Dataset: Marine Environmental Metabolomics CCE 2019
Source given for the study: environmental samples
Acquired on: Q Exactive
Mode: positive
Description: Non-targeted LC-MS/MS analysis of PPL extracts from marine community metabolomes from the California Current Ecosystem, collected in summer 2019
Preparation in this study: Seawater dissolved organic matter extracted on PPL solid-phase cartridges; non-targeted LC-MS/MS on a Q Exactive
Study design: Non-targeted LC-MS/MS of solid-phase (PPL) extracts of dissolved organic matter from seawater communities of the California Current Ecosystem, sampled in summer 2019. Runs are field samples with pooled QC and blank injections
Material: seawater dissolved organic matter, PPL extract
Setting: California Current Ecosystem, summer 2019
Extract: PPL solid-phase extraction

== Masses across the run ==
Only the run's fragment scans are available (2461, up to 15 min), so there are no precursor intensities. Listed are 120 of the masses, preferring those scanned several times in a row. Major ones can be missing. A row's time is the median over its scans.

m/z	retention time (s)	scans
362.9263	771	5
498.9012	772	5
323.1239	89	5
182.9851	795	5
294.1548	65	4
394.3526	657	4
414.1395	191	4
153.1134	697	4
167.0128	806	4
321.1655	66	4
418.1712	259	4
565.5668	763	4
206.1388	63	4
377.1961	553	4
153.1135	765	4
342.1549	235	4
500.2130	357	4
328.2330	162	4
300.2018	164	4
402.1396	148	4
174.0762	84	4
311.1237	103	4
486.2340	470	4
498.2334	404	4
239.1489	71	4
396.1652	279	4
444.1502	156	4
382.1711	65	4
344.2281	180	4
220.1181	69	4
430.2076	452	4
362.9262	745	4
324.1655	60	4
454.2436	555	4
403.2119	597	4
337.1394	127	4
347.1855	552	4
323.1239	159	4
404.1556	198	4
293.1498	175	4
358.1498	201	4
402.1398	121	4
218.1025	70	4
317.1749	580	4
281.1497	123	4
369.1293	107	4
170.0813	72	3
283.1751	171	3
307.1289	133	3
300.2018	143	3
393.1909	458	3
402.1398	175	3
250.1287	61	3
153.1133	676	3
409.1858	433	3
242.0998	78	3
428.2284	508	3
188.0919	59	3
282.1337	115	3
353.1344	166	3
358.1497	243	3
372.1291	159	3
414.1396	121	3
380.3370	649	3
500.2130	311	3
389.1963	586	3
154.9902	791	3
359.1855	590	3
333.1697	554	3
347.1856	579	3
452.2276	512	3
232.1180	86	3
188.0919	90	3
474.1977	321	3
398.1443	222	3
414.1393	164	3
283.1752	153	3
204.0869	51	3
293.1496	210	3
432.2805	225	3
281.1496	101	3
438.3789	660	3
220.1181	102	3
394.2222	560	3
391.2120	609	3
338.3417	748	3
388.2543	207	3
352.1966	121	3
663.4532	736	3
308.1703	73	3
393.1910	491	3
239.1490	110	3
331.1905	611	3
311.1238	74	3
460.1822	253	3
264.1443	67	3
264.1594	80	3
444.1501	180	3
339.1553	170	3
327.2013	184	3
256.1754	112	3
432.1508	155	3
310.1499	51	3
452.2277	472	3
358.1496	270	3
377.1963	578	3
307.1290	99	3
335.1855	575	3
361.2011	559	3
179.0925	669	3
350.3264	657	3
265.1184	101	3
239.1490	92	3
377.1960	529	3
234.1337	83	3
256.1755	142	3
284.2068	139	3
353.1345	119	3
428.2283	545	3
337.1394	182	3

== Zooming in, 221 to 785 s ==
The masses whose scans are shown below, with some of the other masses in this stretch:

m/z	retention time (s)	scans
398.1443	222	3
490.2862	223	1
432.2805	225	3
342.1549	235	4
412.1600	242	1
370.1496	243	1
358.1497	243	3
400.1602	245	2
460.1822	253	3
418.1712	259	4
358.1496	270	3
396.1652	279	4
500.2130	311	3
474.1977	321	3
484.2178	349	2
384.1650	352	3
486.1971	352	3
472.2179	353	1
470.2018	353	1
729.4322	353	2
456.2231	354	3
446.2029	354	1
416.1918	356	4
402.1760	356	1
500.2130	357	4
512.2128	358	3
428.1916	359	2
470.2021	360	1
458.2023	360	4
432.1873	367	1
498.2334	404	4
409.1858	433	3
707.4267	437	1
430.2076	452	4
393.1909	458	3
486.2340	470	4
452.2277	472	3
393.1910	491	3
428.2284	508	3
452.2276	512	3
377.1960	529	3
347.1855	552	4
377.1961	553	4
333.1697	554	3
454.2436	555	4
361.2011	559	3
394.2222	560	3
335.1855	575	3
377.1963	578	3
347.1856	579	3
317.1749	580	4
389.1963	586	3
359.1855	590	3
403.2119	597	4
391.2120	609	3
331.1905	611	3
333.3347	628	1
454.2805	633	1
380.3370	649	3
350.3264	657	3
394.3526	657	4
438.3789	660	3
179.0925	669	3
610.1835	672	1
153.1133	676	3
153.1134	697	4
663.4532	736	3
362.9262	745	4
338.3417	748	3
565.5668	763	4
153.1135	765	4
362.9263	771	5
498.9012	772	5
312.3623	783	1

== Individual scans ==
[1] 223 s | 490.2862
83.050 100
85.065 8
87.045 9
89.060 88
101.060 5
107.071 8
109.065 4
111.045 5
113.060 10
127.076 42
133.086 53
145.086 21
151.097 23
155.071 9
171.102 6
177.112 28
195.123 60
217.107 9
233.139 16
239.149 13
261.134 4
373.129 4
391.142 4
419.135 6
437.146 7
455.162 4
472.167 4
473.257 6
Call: Tentative composition C20H44NO12+. The call may need more than this one scan.
Fragment ions:
- m/z 261.134 C12H21O6+
- m/z 239.149 C10H23O6+
- m/z 233.139 C11H21O5+
- m/z 195.123 C8H19O5+
- m/z 177.112 C8H17O4+
- m/z 171.102 C9H15O3+
- m/z 155.071 C8H11O3+
- m/z 151.097 C6H15O4+
- m/z 145.086 C7H13O3+
- m/z 133.086 C6H13O3+
- m/z 127.076 C7H11O2+
- m/z 113.060 C6H9O2+
- m/z 111.045 C6H7O2+
- m/z 109.065 C7H9O+
- m/z 107.071 C4H11O3+
- m/z 101.060 C5H9O2+
- m/z 89.060 C4H9O2+
- m/z 87.045 C4H7O2+
- m/z 85.065 C5H9O+
- m/z 83.050 C5H7O+

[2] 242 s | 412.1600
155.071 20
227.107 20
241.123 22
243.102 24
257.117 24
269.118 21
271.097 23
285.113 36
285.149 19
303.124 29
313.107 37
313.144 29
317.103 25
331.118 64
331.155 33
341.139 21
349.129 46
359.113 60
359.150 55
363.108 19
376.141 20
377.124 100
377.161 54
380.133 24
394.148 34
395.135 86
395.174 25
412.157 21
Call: Ion formula C19H26NO9+; adduct and structure open.
Fragment ions:
- m/z 412.157 C19H26NO9+ (precursor)
- m/z 395.135 C19H23O9+ loss of NH3
- m/z 377.124 C19H21O8+ loss of H2O + NH3
- m/z 376.141 C19H22NO7+ loss of 2 H2O
- m/z 363.108 C18H19O8+
- m/z 359.113 C19H19O7+ loss of 2 H2O + NH3
- m/z 349.129 C18H21O7+ loss of CH5NO2
- m/z 331.118 C18H19O6+
- m/z 317.103 C17H17O6+
- m/z 313.107 C18H17O5+
- m/z 303.124 C17H19O5+
- m/z 285.149 C18H21O3+
- m/z 285.113 C17H17O4+
- m/z 271.097 C16H15O4+
- m/z 269.118 C17H17O3+
- m/z 243.102 C15H15O3+
- m/z 241.123 C16H17O2+
- m/z 155.071 C8H11O3+

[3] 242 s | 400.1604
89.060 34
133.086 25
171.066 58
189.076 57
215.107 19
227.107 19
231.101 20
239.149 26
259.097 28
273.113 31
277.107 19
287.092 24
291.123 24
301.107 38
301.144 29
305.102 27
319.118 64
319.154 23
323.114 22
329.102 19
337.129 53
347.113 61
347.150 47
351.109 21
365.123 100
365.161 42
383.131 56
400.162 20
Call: C18H26NO9+; most likely C18H22O9 as [M+NH4]+. No structure assigned.
Fragment ions:
- m/z 400.162 C18H26NO9+ (precursor)
- m/z 365.123 C18H21O8+ loss of H2O + NH3
- m/z 351.109 C17H19O8+
- m/z 347.113 C18H19O7+ loss of 2 H2O + NH3
- m/z 337.129 C17H21O7+ loss of CH5NO2
- m/z 329.102 C18H17O6+
- m/z 323.114 C16H19O7+ loss of C2H7NO2
- m/z 319.118 C17H19O6+
- m/z 305.102 C16H17O6+
- m/z 301.107 C17H17O5+
- m/z 291.123 C16H19O5+
- m/z 287.092 C16H15O5+
- m/z 277.107 C15H17O5+
- m/z 273.113 C16H17O4+
- m/z 259.097 C15H15O4+
- m/z 227.107 C15H15O2+
- m/z 215.107 C14H15O2+
- m/z 189.076 C8H13O5+
- m/z 171.066 C8H11O4+
- m/z 133.086 C6H13O3+
- m/z 89.060 C4H9O2+

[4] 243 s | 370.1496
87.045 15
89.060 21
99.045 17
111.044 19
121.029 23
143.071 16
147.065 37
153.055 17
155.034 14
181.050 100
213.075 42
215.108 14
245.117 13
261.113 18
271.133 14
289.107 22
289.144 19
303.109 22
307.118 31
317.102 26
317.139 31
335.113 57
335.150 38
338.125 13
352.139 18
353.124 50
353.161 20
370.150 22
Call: Ion formula C17H24NO8+; adduct and structure open.
Fragment ions:
- m/z 370.150 C17H24NO8+ (precursor)
- m/z 353.124 C17H21O8+ loss of NH3
- m/z 352.139 C17H22NO7+ loss of H2O
- m/z 338.125 C16H20NO7+ loss of CH4O
- m/z 335.113 C17H19O7+ loss of H2O + NH3
- m/z 317.102 C17H17O6+ loss of 2 H2O + NH3
- m/z 307.118 C16H19O6+ loss of CH5NO2
- m/z 303.109 C13H19O8+ loss of C4H5N
- m/z 261.113 C15H17O4+
- m/z 245.117 C15H17O3+
- m/z 215.108 C14H15O2+
- m/z 181.050 C9H9O4+
- m/z 155.034 C7H7O4+
- m/z 153.055 C8H9O3+
- m/z 147.065 C6H11O4+
- m/z 143.071 C7H11O3+
- m/z 121.029 C7H5O2+
- m/z 111.044 C6H7O2+
- m/z 99.045 C5H7O2+
- m/z 89.060 C4H9O2+
- m/z 87.045 C4H7O2+

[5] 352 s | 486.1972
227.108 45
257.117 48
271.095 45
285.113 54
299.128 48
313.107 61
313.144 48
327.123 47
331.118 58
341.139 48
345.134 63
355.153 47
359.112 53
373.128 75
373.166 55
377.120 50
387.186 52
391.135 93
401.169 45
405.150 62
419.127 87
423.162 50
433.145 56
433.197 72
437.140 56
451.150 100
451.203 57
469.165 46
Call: Ion formula C22H32NO11+; adduct and structure open.

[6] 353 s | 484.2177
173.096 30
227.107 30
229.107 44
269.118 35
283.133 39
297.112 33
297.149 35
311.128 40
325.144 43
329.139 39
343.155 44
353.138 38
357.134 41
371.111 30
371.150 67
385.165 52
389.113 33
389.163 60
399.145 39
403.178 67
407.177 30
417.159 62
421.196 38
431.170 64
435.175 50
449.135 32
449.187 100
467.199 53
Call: Ion formula C23H34NO10+; adduct and structure open.
Fragment ions:
- m/z 431.170 C23H27O8+ loss of 2 H2O + NH3
- m/z 421.196 C18H31NO10+•
- m/z 403.178 C22H27O7+
- m/z 399.145 C22H23O7+
- m/z 385.165 C22H25O6+
- m/z 371.150 C21H23O6+
- m/z 357.134 C20H21O6+
- m/z 353.138 C21H21O5+
- m/z 343.155 C20H23O5+
- m/z 325.144 C20H21O4+
- m/z 229.107 C11H17O5+
- m/z 227.107 C15H15O2+

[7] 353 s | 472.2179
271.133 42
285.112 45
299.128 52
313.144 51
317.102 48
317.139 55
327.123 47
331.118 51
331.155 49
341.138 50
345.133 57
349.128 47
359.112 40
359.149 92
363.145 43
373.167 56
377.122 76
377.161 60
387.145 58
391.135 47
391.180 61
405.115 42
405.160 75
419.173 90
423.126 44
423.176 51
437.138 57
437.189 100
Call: C22H34NO10+; most likely C22H30O10 as [M+NH4]+. No structure assigned.

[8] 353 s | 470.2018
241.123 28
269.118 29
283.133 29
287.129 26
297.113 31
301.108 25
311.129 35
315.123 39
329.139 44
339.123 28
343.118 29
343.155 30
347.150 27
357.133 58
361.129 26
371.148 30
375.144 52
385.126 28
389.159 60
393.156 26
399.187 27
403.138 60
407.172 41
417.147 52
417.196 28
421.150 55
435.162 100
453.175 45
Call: C22H32NO10+; most likely C22H28O10 as [M+NH4]+. No structure assigned.
Fragment ions:
- m/z 453.175 C22H29O10+ loss of NH3
- m/z 421.150 C21H25O9+
- m/z 407.172 C21H27O8+ loss of CH5NO2
- m/z 393.156 C20H25O8+ loss of C2H7NO2
- m/z 375.144 C20H23O7+
- m/z 361.129 C19H21O7+
- m/z 357.133 C20H21O6+
- m/z 347.150 C19H23O6+
- m/z 343.155 C20H23O5+
- m/z 343.118 C19H19O6+
- m/z 339.123 C20H19O5+
- m/z 329.139 C19H21O5+
- m/z 311.129 C19H19O4+
- m/z 287.129 C17H19O4+
- m/z 241.123 C16H17O2+

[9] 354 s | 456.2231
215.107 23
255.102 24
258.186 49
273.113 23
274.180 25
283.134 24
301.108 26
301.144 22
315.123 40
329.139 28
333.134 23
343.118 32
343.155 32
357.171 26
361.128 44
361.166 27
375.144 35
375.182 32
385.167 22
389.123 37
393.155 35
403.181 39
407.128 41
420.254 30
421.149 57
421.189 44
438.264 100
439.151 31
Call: Ion formula C22H34NO9+; adduct and structure open.

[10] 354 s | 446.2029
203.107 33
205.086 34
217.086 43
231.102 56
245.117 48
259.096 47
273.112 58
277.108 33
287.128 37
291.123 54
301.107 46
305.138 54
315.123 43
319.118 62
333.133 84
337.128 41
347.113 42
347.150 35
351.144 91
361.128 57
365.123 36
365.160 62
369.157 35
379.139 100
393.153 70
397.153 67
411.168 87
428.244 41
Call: C20H32NO10+; most likely C20H28O10 as [M+NH4]+. No structure assigned.
Fragment ions:
- m/z 411.168 C20H27O9+ loss of H2O + NH3
- m/z 379.139 C19H23O8+
- m/z 369.157 C18H25O8+ loss of C2H7NO2
- m/z 365.160 C19H25O7+
- m/z 361.128 C19H21O7+
- m/z 351.144 C18H23O7+
- m/z 347.150 C19H23O6+
- m/z 347.113 C18H19O7+
- m/z 337.128 C17H21O7+
- m/z 333.133 C18H21O6+
- m/z 319.118 C17H19O6+
- m/z 315.123 C18H19O5+
- m/z 305.138 C17H21O5+
- m/z 301.107 C17H17O5+
- m/z 287.128 C17H19O4+
- m/z 245.117 C15H17O3+
- m/z 231.102 C14H15O3+
- m/z 217.086 C13H13O3+
- m/z 203.107 C13H15O2+

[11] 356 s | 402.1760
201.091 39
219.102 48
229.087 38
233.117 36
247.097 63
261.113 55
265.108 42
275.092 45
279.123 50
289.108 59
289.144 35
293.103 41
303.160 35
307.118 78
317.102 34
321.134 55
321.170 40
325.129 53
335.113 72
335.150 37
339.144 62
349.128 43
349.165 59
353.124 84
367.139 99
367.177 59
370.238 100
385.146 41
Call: C18H28NO9+; most likely C18H24O9 as [M+NH4]+. No structure assigned.
Fragment ions:
- m/z 367.139 C18H23O8+ loss of H2O + NH3
- m/z 353.124 C17H21O8+
- m/z 339.144 C17H23O7+ loss of CH5NO2
- m/z 335.113 C17H19O7+
- m/z 325.129 C16H21O7+ loss of C2H7NO2
- m/z 321.134 C17H21O6+
- m/z 317.102 C17H17O6+
- m/z 307.118 C16H19O6+
- m/z 293.103 C15H17O6+
- m/z 289.144 C17H21O4+
- m/z 289.108 C16H17O5+
- m/z 279.123 C15H19O5+
- m/z 275.092 C15H15O5+
- m/z 265.108 C14H17O5+
- m/z 261.113 C15H17O4+
- m/z 219.102 C13H15O3+
- m/z 201.091 C13H13O2+

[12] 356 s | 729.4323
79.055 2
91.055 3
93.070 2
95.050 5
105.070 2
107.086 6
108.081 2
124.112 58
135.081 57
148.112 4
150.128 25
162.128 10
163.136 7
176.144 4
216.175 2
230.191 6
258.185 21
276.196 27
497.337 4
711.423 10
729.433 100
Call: Tentative composition C40H61N2O10+.
Fragment ions:
- m/z 729.433 C40H61N2O10+ (precursor)
- m/z 711.423 C40H59N2O9+ loss of H2O
- m/z 276.196 C17H26NO2+
- m/z 258.185 C17H24NO+
- m/z 230.191 C16H24N+
- m/z 176.144 C12H18N+
- m/z 163.136 C11H17N+•
- m/z 162.128 C11H16N+
- m/z 150.128 C10H16N+
- m/z 148.112 C10H14N+
- m/z 135.081 C9H11O+
- m/z 124.112 C8H14N+
- m/z 107.086 C8H11+
- m/z 105.070 C8H9+
- m/z 95.050 C6H7O+
- m/z 91.055 C7H7+

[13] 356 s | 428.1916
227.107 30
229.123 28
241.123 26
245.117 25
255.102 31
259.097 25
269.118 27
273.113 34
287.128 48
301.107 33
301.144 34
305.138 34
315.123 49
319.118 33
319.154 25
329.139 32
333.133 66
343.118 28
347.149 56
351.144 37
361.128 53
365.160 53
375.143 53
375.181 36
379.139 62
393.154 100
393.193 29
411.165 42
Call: C20H30NO9+; most likely C20H26O9 as [M+NH4]+. No structure assigned.
Fragment ions:
- m/z 379.139 C19H23O8+
- m/z 365.160 C19H25O7+ loss of CH5NO2
- m/z 361.128 C19H21O7+
- m/z 351.144 C18H23O7+ loss of C2H7NO2
- m/z 347.149 C19H23O6+
- m/z 343.118 C19H19O6+
- m/z 333.133 C18H21O6+
- m/z 329.139 C19H21O5+
- m/z 319.154 C18H23O5+
- m/z 319.118 C17H19O6+
- m/z 315.123 C18H19O5+
- m/z 305.138 C17H21O5+
- m/z 301.144 C18H21O4+
- m/z 301.107 C17H17O5+
- m/z 287.128 C17H19O4+
- m/z 269.118 C17H17O3+
- m/z 245.117 C15H17O3+
- m/z 229.123 C15H17O2+
- m/z 227.107 C15H15O2+

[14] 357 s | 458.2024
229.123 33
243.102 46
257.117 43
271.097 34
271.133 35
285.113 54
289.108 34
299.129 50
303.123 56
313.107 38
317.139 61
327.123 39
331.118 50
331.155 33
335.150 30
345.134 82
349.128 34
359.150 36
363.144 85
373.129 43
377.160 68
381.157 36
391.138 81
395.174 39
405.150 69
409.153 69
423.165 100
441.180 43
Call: C21H32NO10+; most likely C21H28O10 as [M+NH4]+. No structure assigned.
Fragment ions:
- m/z 381.157 C19H25O8+ loss of C2H7NO2
- m/z 377.160 C20H25O7+
- m/z 373.129 C20H21O7+
- m/z 363.144 C19H23O7+
- m/z 359.150 C20H23O6+
- m/z 349.128 C18H21O7+
- m/z 345.134 C19H21O6+
- m/z 335.150 C18H23O6+
- m/z 331.155 C19H23O5+
- m/z 331.118 C18H19O6+
- m/z 327.123 C19H19O5+
- m/z 317.139 C18H21O5+
- m/z 313.107 C18H17O5+
- m/z 299.129 C18H19O4+
- m/z 243.102 C15H15O3+
- m/z 229.123 C15H17O2+

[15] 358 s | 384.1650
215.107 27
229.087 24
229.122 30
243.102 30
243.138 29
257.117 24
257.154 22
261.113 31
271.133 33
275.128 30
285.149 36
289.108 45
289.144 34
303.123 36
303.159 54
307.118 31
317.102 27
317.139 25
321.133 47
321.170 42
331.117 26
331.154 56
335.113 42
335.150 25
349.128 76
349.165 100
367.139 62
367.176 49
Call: Ion formula C18H26NO8+; adduct and structure open.
Fragment ions:
- m/z 335.113 C17H19O7+
- m/z 321.133 C17H21O6+ loss of CH5NO2
- m/z 317.102 C17H17O6+
- m/z 307.118 C16H19O6+ loss of C2H7NO2
- m/z 303.123 C17H19O5+
- m/z 289.144 C17H21O4+ loss of CH5NO4
- m/z 289.108 C16H17O5+
- m/z 275.128 C16H19O4+
- m/z 271.133 C17H19O3+
- m/z 261.113 C15H17O4+
- m/z 257.154 C17H21O2+
- m/z 257.117 C16H17O3+
- m/z 243.138 C16H19O2+
- m/z 243.102 C15H15O3+
- m/z 215.107 C14H15O2+

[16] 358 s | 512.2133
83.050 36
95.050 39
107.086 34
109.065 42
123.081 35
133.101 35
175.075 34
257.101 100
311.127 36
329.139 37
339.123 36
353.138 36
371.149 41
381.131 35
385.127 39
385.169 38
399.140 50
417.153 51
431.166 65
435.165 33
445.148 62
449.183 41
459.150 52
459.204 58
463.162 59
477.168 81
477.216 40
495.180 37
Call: Ion formula C24H34NO11+; adduct and structure open. This scan alone may not settle the call.

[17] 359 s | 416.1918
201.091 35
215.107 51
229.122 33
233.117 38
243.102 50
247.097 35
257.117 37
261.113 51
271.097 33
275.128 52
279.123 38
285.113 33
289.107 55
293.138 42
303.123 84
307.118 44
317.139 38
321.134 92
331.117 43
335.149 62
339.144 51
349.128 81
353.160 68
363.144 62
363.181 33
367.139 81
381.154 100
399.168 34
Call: C19H30NO9+; most likely C19H26O9 as [M+NH4]+. No structure assigned.
Fragment ions:
- m/z 399.168 C19H27O9+ loss of NH3
- m/z 367.139 C18H23O8+
- m/z 353.160 C18H25O7+ loss of CH5NO2
- m/z 349.128 C18H21O7+
- m/z 339.144 C17H23O7+ loss of C2H7NO2
- m/z 335.149 C18H23O6+
- m/z 321.134 C17H21O6+
- m/z 317.139 C18H21O5+
- m/z 307.118 C16H19O6+
- m/z 303.123 C17H19O5+
- m/z 293.138 C16H21O5+
- m/z 289.107 C16H17O5+
- m/z 285.113 C17H17O4+
- m/z 279.123 C15H19O5+
- m/z 275.128 C16H19O4+
- m/z 271.097 C16H15O4+
- m/z 257.117 C16H17O3+
- m/z 215.107 C14H15O2+
- m/z 201.091 C13H13O2+

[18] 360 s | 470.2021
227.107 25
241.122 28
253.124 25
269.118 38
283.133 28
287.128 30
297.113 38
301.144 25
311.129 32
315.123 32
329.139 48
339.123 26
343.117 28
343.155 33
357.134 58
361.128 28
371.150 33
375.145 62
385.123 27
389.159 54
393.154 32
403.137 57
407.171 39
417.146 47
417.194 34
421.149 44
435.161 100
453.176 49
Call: C22H32NO10+; most likely C22H28O10 as [M+NH4]+. No structure assigned.
Fragment ions:
- m/z 453.176 C22H29O10+ loss of NH3
- m/z 407.171 C21H27O8+ loss of CH5NO2
- m/z 375.145 C20H23O7+
- m/z 371.150 C21H23O6+
- m/z 357.134 C20H21O6+
- m/z 343.155 C20H23O5+
- m/z 339.123 C20H19O5+
- m/z 329.139 C19H21O5+
- m/z 311.129 C19H19O4+
- m/z 301.144 C18H21O4+
- m/z 287.128 C17H19O4+
- m/z 253.124 C17H17O2+
- m/z 241.122 C16H17O2+
- m/z 227.107 C15H15O2+

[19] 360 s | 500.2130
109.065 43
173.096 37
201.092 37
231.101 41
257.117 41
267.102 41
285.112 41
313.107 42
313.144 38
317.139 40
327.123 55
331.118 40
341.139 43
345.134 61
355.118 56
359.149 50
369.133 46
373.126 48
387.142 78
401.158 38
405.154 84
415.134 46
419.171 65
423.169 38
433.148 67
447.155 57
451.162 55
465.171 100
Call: Ion formula C23H34NO11+; adduct and structure open.

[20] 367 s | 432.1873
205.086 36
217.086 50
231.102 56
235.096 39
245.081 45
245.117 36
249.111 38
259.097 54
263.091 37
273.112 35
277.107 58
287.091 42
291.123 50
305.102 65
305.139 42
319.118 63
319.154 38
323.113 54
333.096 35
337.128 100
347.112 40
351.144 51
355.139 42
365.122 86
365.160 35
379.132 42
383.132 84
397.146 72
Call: C19H30NO10+; most likely C19H26O10 as [M+NH4]+. No structure assigned.

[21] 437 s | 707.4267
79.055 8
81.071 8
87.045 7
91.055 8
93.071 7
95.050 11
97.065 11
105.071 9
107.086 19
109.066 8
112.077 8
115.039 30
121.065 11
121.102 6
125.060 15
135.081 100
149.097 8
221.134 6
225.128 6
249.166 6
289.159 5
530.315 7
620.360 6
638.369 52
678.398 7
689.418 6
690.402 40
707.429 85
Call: Mass differences fit NH3 to 690.402. Tentative formulas, best first: C41H59N2O8+, score 0.65. Under C41H59N2O8+: fragment formulas: 690.402 C41H56NO8+, 689.418 C41H57N2O7+, 638.369 C37H52NO8+, 620.360 C37H50NO7+, 530.315 C30H44NO7+, 289.159 C21H21O+, 225.128 C16H17O+, 221.134 C17H17+, 149.097 C10H13O+, 135.081 C9H11O+, 125.060 C7H9O2+, 121.102 C9H13+, 121.065 C8H9O+, 115.039 C5H7O3+, 112.077 C6H10NO+, 109.066 C7H9O+, 107.086 C8H11+, 105.071 C8H9+, 97.065 C6H9O+, 95.050 C6H7O+, 93.071 C7H9+, 91.055 C7H7+, 87.045 C4H7O2+, 81.071 C6H9+, 79.055 C6H7+. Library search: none.

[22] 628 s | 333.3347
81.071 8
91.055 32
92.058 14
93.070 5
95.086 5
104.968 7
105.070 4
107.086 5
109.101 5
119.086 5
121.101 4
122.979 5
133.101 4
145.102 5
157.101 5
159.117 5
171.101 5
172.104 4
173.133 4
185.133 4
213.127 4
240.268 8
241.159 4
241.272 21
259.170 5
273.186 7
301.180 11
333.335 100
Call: Ion formula C23H42N+; adduct and structure open. The selected precursor is its M+1 isotope peak.

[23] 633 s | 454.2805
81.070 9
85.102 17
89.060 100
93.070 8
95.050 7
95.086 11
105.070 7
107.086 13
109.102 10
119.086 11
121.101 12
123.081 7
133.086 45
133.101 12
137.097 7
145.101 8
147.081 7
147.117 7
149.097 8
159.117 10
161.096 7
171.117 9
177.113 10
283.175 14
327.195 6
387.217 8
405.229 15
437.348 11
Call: C24H40NO7+; most likely C24H36O7 as [M+NH4]+. No structure assigned.
Fragment ions:
- m/z 405.229 C23H33O6+
- m/z 387.217 C23H31O5+
- m/z 283.175 C12H27O7+
- m/z 171.117 C13H15+
- m/z 161.096 C11H13O+
- m/z 159.117 C12H15+
- m/z 149.097 C10H13O+
- m/z 147.117 C11H15+
- m/z 147.081 C10H11O+
- m/z 145.101 C11H13+
- m/z 137.097 C9H13O+
- m/z 133.101 C10H13+
- m/z 123.081 C8H11O+
- m/z 121.101 C9H13+
- m/z 119.086 C9H11+
- m/z 109.102 C8H13+
- m/z 107.086 C8H11+
- m/z 105.070 C8H9+
- m/z 95.086 C7H11+
- m/z 95.050 C6H7O+
- m/z 93.070 C7H9+
- m/z 85.102 C6H13+
- m/z 81.070 C6H9+

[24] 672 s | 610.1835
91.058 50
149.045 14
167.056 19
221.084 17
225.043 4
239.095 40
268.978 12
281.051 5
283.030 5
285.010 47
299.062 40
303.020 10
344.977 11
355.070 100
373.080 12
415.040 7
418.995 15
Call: Reads as siloxane background ion.

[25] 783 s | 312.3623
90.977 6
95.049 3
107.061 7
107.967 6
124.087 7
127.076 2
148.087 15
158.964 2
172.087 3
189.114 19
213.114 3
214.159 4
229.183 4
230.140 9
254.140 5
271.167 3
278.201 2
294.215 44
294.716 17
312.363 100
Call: Low-mass fragments fit 107.061 C6H7N2+, 95.049 C6H7O+. No formula scored well. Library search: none.

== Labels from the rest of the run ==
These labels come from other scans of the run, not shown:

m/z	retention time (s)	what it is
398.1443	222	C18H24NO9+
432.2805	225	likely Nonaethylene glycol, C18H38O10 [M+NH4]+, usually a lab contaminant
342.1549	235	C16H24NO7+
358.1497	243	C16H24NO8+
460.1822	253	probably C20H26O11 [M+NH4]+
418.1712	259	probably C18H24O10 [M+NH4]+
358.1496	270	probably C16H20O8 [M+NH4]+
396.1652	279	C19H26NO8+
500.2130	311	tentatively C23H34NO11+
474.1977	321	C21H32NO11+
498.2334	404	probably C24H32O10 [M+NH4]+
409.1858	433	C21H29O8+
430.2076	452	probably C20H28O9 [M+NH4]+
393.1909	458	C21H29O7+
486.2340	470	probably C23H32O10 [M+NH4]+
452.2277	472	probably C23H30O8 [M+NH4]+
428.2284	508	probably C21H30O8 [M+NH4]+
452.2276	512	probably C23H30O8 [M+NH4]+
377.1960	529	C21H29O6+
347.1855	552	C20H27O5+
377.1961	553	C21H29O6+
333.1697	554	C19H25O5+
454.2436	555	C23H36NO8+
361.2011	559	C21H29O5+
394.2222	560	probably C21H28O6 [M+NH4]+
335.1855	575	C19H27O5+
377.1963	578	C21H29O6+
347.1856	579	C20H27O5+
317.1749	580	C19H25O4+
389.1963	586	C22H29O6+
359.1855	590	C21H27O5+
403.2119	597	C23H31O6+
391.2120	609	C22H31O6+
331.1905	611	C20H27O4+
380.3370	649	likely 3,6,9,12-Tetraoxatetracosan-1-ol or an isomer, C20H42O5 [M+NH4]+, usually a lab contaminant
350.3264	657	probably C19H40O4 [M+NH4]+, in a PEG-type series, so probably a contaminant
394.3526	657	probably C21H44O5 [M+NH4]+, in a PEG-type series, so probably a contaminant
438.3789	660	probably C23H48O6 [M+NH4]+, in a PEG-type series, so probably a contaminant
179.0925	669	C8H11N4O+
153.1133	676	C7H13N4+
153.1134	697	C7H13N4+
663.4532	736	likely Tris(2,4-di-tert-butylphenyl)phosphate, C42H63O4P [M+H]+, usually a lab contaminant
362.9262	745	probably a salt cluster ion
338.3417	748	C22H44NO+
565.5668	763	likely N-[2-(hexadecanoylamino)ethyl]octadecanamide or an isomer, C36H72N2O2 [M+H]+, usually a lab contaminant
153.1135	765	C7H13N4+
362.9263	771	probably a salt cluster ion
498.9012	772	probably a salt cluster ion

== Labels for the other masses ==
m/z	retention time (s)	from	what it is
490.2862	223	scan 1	tentatively C20H44NO12+
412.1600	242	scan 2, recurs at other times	C19H26NO9+ (perhaps background, or a peak's tail)
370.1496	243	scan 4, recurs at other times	C17H24NO8+ (perhaps background, or a peak's tail)
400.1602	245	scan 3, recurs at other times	probably C18H22O9 [M+NH4]+ (perhaps background, or a peak's tail)
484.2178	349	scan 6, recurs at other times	C23H34NO10+ (perhaps background, or a peak's tail)
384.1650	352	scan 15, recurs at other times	C18H26NO8+ (perhaps background, or a peak's tail)
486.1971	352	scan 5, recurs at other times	probably C22H32NO11+ (perhaps background, or a peak's tail)
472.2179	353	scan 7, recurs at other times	probably C22H30O10 [M+NH4]+ (perhaps background, or a peak's tail)
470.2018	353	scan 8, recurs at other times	probably C22H28O10 [M+NH4]+ (perhaps background, or a peak's tail)
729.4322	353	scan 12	tentatively C40H61N2O10+
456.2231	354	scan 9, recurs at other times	probably C22H34NO9+ (perhaps background, or a peak's tail)
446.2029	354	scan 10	probably C20H28O10 [M+NH4]+
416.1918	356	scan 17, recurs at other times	probably C19H26O9 [M+NH4]+ (perhaps background, or a peak's tail)
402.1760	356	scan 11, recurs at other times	probably C18H24O9 [M+NH4]+ (perhaps background, or a peak's tail)
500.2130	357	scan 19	probably C23H34NO11+
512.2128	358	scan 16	probably C24H34NO11+
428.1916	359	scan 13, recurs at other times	probably C20H26O9 [M+NH4]+ (perhaps background, or a peak's tail)
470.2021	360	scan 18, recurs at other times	probably C22H28O10 [M+NH4]+ (perhaps background, or a peak's tail)
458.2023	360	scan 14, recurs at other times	probably C21H28O10 [M+NH4]+ (perhaps background, or a peak's tail)
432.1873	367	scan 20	probably C19H26O10 [M+NH4]+
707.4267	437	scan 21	not assigned
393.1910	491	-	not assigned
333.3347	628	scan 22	perhaps an isotope peak of C23H42N+
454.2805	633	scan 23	probably C24H36O7 [M+NH4]+
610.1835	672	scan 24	probably a siloxane background ion
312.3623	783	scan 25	not assigned